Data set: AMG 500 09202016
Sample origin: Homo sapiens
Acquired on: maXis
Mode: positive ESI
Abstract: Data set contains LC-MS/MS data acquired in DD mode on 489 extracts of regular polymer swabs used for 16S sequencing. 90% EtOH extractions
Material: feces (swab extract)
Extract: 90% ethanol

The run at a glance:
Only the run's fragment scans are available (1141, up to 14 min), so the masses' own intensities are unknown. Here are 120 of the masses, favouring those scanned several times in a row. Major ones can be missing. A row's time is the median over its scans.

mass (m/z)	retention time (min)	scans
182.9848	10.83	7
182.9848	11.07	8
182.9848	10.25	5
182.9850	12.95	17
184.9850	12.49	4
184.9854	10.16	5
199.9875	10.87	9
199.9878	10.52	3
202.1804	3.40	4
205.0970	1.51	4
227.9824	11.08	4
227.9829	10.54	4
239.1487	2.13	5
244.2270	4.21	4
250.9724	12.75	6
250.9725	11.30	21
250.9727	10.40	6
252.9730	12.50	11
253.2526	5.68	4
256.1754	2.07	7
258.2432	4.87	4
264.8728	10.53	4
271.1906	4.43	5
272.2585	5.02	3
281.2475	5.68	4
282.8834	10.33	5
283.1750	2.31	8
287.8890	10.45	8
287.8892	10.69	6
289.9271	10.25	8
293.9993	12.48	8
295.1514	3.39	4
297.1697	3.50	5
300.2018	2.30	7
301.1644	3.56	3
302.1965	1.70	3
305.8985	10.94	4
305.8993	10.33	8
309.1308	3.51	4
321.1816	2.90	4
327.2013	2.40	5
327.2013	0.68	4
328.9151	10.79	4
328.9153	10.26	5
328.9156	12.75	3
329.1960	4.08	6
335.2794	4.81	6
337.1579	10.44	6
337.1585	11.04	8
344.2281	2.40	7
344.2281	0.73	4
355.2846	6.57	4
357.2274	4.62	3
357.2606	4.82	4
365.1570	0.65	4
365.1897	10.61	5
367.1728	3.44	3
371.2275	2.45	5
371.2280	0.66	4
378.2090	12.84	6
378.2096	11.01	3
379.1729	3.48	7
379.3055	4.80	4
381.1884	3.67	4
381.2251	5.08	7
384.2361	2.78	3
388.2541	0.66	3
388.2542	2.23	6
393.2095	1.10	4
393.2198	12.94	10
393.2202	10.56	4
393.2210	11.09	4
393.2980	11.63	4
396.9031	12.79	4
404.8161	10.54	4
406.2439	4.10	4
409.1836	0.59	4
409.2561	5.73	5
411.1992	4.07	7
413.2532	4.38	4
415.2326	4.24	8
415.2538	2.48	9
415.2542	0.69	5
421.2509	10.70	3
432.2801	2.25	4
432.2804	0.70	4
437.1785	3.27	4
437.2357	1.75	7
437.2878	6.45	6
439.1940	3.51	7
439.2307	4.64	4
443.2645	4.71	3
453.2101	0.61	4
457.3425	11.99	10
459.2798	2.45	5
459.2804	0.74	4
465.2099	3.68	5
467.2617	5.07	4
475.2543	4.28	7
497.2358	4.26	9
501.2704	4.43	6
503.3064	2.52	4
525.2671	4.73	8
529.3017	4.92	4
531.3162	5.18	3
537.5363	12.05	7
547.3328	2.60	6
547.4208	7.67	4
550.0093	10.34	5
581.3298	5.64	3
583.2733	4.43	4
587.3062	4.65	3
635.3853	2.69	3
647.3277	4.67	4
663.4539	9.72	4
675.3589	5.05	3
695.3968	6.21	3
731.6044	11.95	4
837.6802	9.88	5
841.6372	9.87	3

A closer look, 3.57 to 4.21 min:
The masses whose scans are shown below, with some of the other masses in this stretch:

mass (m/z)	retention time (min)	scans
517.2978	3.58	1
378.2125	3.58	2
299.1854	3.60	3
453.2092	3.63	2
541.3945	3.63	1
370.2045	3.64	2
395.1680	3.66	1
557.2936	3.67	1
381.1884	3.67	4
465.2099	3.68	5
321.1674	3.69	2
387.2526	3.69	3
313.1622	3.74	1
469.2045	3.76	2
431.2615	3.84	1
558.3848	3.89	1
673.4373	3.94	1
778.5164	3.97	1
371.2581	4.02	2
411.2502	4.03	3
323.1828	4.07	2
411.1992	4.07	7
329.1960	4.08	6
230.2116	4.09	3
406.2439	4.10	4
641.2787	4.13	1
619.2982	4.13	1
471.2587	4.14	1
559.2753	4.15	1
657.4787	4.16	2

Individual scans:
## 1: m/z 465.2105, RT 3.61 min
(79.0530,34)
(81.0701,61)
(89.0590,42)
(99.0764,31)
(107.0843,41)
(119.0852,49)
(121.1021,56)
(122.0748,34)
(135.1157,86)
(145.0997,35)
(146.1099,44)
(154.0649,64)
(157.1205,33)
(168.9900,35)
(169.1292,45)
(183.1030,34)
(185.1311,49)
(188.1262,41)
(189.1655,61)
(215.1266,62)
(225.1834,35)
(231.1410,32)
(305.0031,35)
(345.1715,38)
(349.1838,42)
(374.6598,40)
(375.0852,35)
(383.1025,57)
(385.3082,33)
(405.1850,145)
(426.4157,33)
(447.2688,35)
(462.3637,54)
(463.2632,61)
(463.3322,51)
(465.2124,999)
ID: By mass alone: 135.1157 C10H15+, 119.0852 C9H11+, 107.0843 C8H11+, 89.0590 C4H9O2+, 81.0701 C6H9+. Possible markers: 89.0590 (polyethylene glycol unit).

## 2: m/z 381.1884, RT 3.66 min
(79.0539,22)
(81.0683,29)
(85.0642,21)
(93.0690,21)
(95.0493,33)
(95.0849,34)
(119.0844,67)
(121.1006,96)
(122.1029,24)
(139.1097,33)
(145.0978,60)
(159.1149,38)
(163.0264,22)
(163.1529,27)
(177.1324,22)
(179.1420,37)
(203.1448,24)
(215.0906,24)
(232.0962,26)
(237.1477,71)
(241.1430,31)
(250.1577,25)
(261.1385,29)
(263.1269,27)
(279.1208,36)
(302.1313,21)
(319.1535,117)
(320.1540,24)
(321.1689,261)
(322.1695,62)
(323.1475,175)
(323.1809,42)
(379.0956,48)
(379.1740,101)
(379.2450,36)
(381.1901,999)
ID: Tentative formulas, best first: C18H30NaO7+ 0.08. By mass alone: 121.1006 C9H13+, 119.0844 C9H11+, 95.0849 C7H11+, 95.0493 C6H7O+, 93.0690 C7H9+, 79.0539 C6H7+.

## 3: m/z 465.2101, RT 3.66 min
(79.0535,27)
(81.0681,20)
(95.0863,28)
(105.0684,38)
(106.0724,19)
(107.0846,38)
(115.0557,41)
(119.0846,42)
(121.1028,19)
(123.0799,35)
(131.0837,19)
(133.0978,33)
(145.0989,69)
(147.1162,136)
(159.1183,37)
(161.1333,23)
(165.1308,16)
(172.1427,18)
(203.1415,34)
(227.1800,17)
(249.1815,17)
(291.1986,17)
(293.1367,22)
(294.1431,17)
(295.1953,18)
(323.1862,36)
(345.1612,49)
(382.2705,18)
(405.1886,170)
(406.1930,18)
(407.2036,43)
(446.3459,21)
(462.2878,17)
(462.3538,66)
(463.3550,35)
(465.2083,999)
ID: C22H34NaO9+; most likely C22H34O9 as [M+Na]+. No structure assigned. This scan alone may not settle the call.
Peaks: m/z 465.2083 precursor; m/z 293.1367 C16H21O5+; m/z 249.1815 C14H26NaO2+; m/z 227.1800 C17H23+; m/z 203.1415 C14H19O+; m/z 147.1162 C11H15+; m/z 123.0799 C8H11O+; m/z 119.0846 C9H11+; m/z 107.0846 C8H11+; m/z 105.0684 C8H9+; m/z 79.0535 C6H7+

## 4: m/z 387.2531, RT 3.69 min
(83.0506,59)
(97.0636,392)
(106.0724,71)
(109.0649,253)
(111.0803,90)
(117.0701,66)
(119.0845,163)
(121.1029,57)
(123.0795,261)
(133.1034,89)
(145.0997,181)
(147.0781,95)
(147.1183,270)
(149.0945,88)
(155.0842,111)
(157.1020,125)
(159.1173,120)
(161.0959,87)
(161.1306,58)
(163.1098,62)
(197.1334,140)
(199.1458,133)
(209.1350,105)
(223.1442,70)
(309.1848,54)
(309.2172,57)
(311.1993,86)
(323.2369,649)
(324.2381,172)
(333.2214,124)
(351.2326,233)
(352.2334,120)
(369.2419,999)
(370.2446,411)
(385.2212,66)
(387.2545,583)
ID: Mass differences fit H2O to 369.2419, 3 H2O to 333.2214, CH2O2 + H2O to 323.2369. By mass alone: 155.0842 C12H11+, 119.0845 C9H11+, 117.0701 C9H9+, 111.0803 C7H11O+, 109.0649 C7H9O+.

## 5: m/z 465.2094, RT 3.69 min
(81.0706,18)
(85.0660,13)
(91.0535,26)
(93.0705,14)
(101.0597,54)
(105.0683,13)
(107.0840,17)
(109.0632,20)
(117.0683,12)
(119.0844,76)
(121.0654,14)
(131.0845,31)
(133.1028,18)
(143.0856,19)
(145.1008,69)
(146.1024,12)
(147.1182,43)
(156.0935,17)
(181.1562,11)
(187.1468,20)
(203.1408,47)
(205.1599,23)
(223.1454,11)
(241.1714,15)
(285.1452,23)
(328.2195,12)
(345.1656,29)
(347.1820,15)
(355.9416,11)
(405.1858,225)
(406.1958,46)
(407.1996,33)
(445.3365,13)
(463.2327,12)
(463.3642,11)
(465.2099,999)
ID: C22H34NaO9+; most likely C22H34O9 as [M+Na]+. No structure assigned.
Peaks: m/z 465.2099 precursor; m/z 407.1996 C20H32NaO7+; m/z 405.1858 C20H30NaO7+; m/z 345.1656 C18H26NaO5+; m/z 285.1452 C16H22NaO3+; m/z 187.1468 C14H19+; m/z 181.1562 C10H22NaO+; m/z 145.1008 C11H13+; m/z 143.0856 C11H11+; m/z 131.0845 C10H11+; m/z 119.0844 C9H11+; m/z 117.0683 C9H9+; m/z 101.0597 C5H9O2+; m/z 93.0705 C7H9+; m/z 91.0535 C7H7+; m/z 81.0706 C6H9+

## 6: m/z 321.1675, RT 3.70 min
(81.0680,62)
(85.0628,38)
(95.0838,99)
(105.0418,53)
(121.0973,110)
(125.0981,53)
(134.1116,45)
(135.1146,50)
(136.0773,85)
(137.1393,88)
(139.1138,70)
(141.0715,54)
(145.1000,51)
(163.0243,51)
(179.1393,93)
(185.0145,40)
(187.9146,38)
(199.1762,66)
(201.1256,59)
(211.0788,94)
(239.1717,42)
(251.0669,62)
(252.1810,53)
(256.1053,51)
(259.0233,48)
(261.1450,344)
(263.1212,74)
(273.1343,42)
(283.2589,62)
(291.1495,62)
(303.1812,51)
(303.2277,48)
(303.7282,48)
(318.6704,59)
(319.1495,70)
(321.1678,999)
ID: Best ion formula, uncertain: C16H26NaO5+.

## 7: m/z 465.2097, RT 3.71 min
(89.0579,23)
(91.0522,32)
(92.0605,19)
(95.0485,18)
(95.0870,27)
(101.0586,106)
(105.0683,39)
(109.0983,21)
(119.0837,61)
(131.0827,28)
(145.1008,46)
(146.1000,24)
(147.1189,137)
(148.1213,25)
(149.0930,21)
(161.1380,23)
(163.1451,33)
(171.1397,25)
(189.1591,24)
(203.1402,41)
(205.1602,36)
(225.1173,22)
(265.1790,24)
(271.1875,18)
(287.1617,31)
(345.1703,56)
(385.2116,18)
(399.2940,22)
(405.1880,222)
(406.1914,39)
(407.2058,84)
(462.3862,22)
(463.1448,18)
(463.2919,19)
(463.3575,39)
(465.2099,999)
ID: Best ion formula, uncertain: C22H34NaO9+.
Peaks: m/z 465.2099 precursor; m/z 407.2058 C22H31O7+; m/z 345.1703 C20H25O5+; m/z 265.1790 C16H25O3+; m/z 203.1402 C12H20NaO+; m/z 149.0930 C8H14NaO+; m/z 145.1008 C11H13+; m/z 101.0586 C5H9O2+; m/z 95.0485 C6H7O+

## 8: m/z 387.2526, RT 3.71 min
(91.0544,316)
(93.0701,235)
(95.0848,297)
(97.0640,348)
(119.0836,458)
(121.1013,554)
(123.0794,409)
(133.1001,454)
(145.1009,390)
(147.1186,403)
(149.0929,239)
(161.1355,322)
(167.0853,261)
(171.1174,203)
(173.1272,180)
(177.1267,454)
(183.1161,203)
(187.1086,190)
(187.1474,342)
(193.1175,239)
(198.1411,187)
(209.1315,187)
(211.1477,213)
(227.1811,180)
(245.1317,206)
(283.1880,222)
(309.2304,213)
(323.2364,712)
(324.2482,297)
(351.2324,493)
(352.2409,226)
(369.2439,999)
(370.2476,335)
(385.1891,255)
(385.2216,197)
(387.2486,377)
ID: C24H35O4+; most likely C24H34O4 as [M+H]+. No structure assigned. Class: Steroids and steroid derivatives.
Candidates for C24H34O4 [M+H]+, with the chance of each: 3,12-Dioxochol-4-en-24-oic Acid, CC(CCC(=O)O)C1CCC2C3CCC4=CC(=O)CCC4(C)C3CC(=O)C12C: 0.28; none of these: 0.72
Peaks: m/z 387.2486 precursor; m/z 351.2324 C24H31O2+; m/z 323.2364 C23H31O+; m/z 283.1880 C16H27O4+; m/z 211.1477 C16H19+; m/z 209.1315 C16H17+; m/z 187.1474 C14H19+; m/z 183.1161 C14H15+; m/z 177.1267 C12H17O+; m/z 167.0853 C13H11+; m/z 145.1009 C11H13+; m/z 133.1001 C10H13+; m/z 123.0794 C8H11O+; m/z 121.1013 C9H13+; m/z 97.0640 C6H9O+; m/z 95.0848 C7H11+; m/z 93.0701 C7H9+; m/z 91.0544 C7H7+

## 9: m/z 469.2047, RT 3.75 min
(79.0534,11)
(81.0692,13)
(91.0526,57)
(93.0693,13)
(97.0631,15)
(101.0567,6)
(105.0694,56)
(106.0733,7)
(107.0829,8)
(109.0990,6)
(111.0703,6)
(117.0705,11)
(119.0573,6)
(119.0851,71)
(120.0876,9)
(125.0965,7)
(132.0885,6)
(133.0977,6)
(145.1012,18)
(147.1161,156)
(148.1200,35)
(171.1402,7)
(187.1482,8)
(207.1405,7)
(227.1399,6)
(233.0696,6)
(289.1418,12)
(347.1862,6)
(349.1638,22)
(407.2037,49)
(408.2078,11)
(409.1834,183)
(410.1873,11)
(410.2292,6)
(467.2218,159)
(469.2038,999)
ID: Best ion formula, uncertain: C21H34NaO10+. Another ion of the same compound would help confirm this.
Peaks: m/z 469.2038 precursor; m/z 407.2037 C20H32NaO7+; m/z 349.1638 C19H25O6+; m/z 187.1482 C14H19+; m/z 147.1161 C11H15+; m/z 145.1012 C11H13+; m/z 119.0851 C9H11+; m/z 105.0694 C8H9+; m/z 93.0693 C7H9+; m/z 81.0692 C6H9+; m/z 79.0534 C6H7+

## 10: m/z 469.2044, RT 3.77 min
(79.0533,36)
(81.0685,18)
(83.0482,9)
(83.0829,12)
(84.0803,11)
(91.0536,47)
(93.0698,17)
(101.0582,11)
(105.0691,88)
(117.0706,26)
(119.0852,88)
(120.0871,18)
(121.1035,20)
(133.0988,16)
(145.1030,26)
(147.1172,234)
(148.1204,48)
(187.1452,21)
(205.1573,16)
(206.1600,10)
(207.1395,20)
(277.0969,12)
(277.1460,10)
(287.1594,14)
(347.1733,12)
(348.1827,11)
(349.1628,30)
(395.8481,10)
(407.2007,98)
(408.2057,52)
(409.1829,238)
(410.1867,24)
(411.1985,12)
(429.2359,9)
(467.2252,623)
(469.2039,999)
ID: C21H34NaO10+; most likely C21H34O10 as [M+Na]+. No structure assigned. Another ion of the same compound would help confirm this.
Peaks: m/z 469.2039 precursor; m/z 407.2007 C20H32NaO7+; m/z 147.1172 C11H15+; m/z 119.0852 C9H11+; m/z 105.0691 C8H9+; m/z 91.0536 C7H7+; m/z 79.0533 C6H7+

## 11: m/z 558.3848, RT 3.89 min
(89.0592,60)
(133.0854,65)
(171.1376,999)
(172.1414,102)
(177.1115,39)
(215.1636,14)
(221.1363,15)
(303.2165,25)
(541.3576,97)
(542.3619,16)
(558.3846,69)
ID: Likely CCCCCCCC(=O)OCCOCCOCCOCCOCCOCCOCCOCCOCCO (C26H52O11, [M+NH4]+).
Candidates for C26H52O11 [M+NH4]+, with the chance of each: CCCCCCCC(=O)OCCOCCOCCOCCOCCOCCOCCOCCOCCO: 0.74; CCCCC(CC)C(=O)OCCOCCOCCOCCOCCOCCOCCOCCOCCO: 0.05; none of these: 0.21
Peaks: m/z 558.3846 precursor; m/z 541.3576 C26H53O11+; m/z 171.1376 C10H19O2+ (*CCOC(=O)CCCCCCC); m/z 133.0854 C6H13O3+ (*CCOCCOCCO); m/z 89.0592 C4H9O2+ (*CCOCCO)

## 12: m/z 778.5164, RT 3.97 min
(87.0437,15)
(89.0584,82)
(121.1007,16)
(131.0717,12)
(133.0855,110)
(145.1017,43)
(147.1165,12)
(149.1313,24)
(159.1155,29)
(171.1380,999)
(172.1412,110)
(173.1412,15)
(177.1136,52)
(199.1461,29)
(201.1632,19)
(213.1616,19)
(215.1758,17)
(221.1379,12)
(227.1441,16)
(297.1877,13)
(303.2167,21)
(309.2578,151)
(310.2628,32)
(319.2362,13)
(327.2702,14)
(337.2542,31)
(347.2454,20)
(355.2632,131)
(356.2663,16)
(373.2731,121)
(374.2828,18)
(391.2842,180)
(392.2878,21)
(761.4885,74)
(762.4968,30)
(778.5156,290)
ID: Tentatively CCCCCCCC(=O)OCCOCCOCCOCCOCCOCCOCCOCCOCCOCCOCCOCCOCCOCCO (C36H72O16, [M+NH4]+).
Candidates for C36H72O16 [M+NH4]+, with the chance of each: CCCCCCCC(=O)OCCOCCOCCOCCOCCOCCOCCOCCOCCOCCOCCOCCOCCOCCO: 0.68; CCCCC(CC)C(=O)OCCOCCOCCOCCOCCOCCOCCOCCOCCOCCOCCOCCOCCOCCO: 0.04; none of these: 0.28
Peaks: m/z 778.5156 precursor; m/z 761.4885 C36H73O16+; m/z 391.2842 C24H39O4+; m/z 373.2731 C24H37O3+; m/z 355.2632 C24H35O2+; m/z 309.2578 C23H33+; m/z 171.1380 C10H19O2+; m/z 133.0855 C6H13O3+; m/z 89.0584 C4H9O2+

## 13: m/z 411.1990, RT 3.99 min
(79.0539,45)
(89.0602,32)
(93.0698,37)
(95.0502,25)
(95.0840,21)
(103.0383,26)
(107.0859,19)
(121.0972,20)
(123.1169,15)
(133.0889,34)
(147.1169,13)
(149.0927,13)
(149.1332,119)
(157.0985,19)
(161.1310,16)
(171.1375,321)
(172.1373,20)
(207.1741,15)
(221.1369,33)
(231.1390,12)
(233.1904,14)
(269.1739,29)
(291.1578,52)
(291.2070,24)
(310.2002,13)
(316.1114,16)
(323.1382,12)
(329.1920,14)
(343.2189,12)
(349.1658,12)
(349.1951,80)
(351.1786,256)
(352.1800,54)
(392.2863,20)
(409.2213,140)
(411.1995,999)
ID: Best ion formula, uncertain: C19H32NaO8+.
Peaks: m/z 411.1995 precursor; m/z 349.1951 C18H30NaO5+; m/z 329.1920 C15H30NaO6+; m/z 291.1578 C17H23O4+; m/z 269.1739 C15H25O4+; m/z 233.1904 C16H25O+; m/z 221.1369 C10H21O5+; m/z 207.1741 C14H23O+; m/z 171.1375 C10H19O2+; m/z 161.1310 C12H17+; m/z 149.0927 C8H14NaO+; m/z 123.1169 C9H15+; m/z 107.0859 C8H11+; m/z 103.0383 C4H7O3+; m/z 93.0698 C7H9+; m/z 89.0602 C4H9O2+; m/z 79.0539 C6H7+

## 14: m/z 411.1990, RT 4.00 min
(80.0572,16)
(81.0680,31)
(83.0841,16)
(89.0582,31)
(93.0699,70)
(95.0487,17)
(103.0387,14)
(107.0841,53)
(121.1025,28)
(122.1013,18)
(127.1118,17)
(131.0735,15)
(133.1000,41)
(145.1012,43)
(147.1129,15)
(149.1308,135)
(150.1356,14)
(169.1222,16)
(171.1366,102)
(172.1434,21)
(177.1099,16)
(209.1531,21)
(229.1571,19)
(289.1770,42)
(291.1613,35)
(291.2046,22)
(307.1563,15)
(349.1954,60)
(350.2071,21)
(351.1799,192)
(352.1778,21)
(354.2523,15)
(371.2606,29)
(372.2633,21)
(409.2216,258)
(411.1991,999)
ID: C19H32NaO8+; most likely C19H32O8 as [M+Na]+. No structure assigned.
Peaks: m/z 411.1991 precursor; m/z 351.1799 C19H27O6+; m/z 349.1954 C18H30NaO5+; m/z 229.1571 C16H21O+; m/z 209.1531 C13H21O2+; m/z 171.1366 C10H19O2+; m/z 169.1222 C10H17O2+; m/z 149.1308 C11H17+; m/z 145.1012 C11H13+; m/z 133.1000 C10H13+; m/z 127.1118 C8H15O+; m/z 107.0841 C8H11+; m/z 103.0387 C4H7O3+; m/z 95.0487 C6H7O+; m/z 93.0699 C7H9+; m/z 83.0841 C6H11+

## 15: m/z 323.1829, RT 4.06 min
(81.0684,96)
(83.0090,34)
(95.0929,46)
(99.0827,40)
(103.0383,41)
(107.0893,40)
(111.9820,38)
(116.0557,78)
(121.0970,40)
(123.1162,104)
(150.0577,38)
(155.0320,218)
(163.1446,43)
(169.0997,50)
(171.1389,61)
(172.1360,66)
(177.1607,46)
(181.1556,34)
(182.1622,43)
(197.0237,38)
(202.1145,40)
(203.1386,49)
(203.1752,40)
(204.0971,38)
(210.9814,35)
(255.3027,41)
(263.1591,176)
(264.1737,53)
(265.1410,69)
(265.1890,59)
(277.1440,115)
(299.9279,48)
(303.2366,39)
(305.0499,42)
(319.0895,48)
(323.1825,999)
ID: Best ion formula, uncertain: C16H28NaO5+.

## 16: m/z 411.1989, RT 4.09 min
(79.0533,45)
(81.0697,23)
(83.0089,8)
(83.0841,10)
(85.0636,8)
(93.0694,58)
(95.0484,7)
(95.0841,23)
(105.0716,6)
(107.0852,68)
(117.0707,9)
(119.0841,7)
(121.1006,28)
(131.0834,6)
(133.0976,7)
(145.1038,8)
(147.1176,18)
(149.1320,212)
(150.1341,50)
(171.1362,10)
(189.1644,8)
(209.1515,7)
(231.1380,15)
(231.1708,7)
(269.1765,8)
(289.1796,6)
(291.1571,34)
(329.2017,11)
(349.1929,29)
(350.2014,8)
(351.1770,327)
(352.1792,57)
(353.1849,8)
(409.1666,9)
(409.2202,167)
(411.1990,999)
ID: C19H32NaO8+; most likely C19H32O8 as [M+Na]+. No structure assigned. Class: Carboxylic acids and derivatives.
Peaks: m/z 411.1990 precursor; m/z 351.1770 C17H28NaO6+; m/z 149.1320 C11H17+; m/z 121.1006 C9H13+; m/z 107.0852 C8H11+; m/z 95.0841 C7H11+; m/z 93.0694 C7H9+; m/z 81.0697 C6H9+; m/z 79.0533 C6H7+

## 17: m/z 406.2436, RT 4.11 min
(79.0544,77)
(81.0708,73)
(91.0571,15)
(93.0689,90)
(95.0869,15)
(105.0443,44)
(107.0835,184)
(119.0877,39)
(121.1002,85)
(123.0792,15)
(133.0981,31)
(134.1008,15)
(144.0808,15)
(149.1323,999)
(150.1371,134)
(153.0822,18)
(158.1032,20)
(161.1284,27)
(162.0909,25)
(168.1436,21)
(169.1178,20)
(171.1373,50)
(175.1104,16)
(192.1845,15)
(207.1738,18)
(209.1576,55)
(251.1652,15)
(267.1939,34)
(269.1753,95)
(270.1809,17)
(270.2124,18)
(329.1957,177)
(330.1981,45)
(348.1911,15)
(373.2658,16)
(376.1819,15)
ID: Appears at about the same time as scan 14, and together they fit one molecule, C19H32O8, as [M+Na]+ there and [M+NH4]+ here. The ion is then C19H36NO8+.
Peaks: m/z 329.1957 C17H29O6+; m/z 269.1753 C15H25O4+; m/z 171.1373 C10H19O2+; m/z 149.1323 C11H17+; m/z 121.1002 C9H13+; m/z 93.0689 C7H9+; m/z 79.0544 C6H7+

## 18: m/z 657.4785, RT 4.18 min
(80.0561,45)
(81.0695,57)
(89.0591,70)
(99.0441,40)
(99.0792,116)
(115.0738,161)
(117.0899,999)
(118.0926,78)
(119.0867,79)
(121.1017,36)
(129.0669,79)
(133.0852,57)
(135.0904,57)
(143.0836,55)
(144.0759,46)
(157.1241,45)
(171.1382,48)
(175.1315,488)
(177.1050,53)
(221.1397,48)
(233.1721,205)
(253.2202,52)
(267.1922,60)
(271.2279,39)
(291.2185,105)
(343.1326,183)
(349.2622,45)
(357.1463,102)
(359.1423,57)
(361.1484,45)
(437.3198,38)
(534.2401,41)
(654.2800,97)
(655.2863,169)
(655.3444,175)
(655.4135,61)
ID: [M+H]+ of C33H68O12: PPG (11), CC(O)COC(C)COC(C)COC(C)COC(C)COC(C)COC(C)COC(C)COC(C)COC(C)COC(C)CO.
Candidates for C33H68O12 [M+H]+, with the chance of each: PPG (11), CC(O)COC(C)COC(C)COC(C)COC(C)COC(C)COC(C)COC(C)COC(C)COC(C)COC(C)CO: 0.93; none of these: 0.07
Peaks: m/z 175.1315 C9H19O3+; m/z 171.1382 C10H19O2+; m/z 133.0852 C6H13O3+; m/z 117.0899 C6H13O2+; m/z 99.0792 C6H11O+; m/z 99.0441 C5H7O2+; m/z 89.0591 C4H9O2+ (*COC(C)CO); m/z 81.0695 C6H9+

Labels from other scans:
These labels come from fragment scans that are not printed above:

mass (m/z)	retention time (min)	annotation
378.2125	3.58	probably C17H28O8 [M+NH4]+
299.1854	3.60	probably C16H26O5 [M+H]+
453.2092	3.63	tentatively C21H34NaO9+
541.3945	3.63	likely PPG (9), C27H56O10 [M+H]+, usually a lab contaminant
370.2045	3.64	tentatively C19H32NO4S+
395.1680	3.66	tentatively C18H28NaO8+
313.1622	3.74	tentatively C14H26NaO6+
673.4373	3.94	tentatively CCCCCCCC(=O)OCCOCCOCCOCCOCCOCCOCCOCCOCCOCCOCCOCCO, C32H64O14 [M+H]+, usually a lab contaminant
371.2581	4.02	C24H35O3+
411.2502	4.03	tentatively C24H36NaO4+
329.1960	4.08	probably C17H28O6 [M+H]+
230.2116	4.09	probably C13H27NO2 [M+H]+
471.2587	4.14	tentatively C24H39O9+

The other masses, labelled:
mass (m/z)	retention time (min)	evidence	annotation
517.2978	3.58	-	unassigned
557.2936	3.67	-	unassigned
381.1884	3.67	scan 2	unassigned
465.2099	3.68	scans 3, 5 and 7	probably C22H34O9 [M+Na]+
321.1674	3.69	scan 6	tentatively C16H26NaO5+
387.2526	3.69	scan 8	probably C24H34O4 [M+H]+
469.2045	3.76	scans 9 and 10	probably C21H34O10 [M+Na]+
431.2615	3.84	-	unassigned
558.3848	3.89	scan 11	likely CCCCCCCC(=O)OCCOCCOCCOCCOCCOCCOCCOCCOCCO, C26H52O11 [M+NH4]+, usually a lab contaminant
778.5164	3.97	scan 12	tentatively CCCCCCCC(=O)OCCOCCOCCOCCOCCOCCOCCOCCOCCOCCOCCOCCOCCOCCO, C36H72O16 [M+NH4]+, usually a lab contaminant
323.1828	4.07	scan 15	tentatively C16H28NaO5+
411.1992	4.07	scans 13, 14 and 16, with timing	probably [M+Na]+ of the molecule that gives 406.2439 (C19H32O8)
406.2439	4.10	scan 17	probably C19H32O8 [M+NH4]+
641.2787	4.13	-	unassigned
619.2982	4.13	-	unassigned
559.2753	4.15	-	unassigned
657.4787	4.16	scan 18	PPG (11), C33H68O12 [M+H]+, usually a lab contaminant

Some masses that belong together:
- At 4.10 min, 2 masses probably come from one molecule, C19H32O8: 406.2439 [M+NH4]+ and 411.1992 [M+Na]+.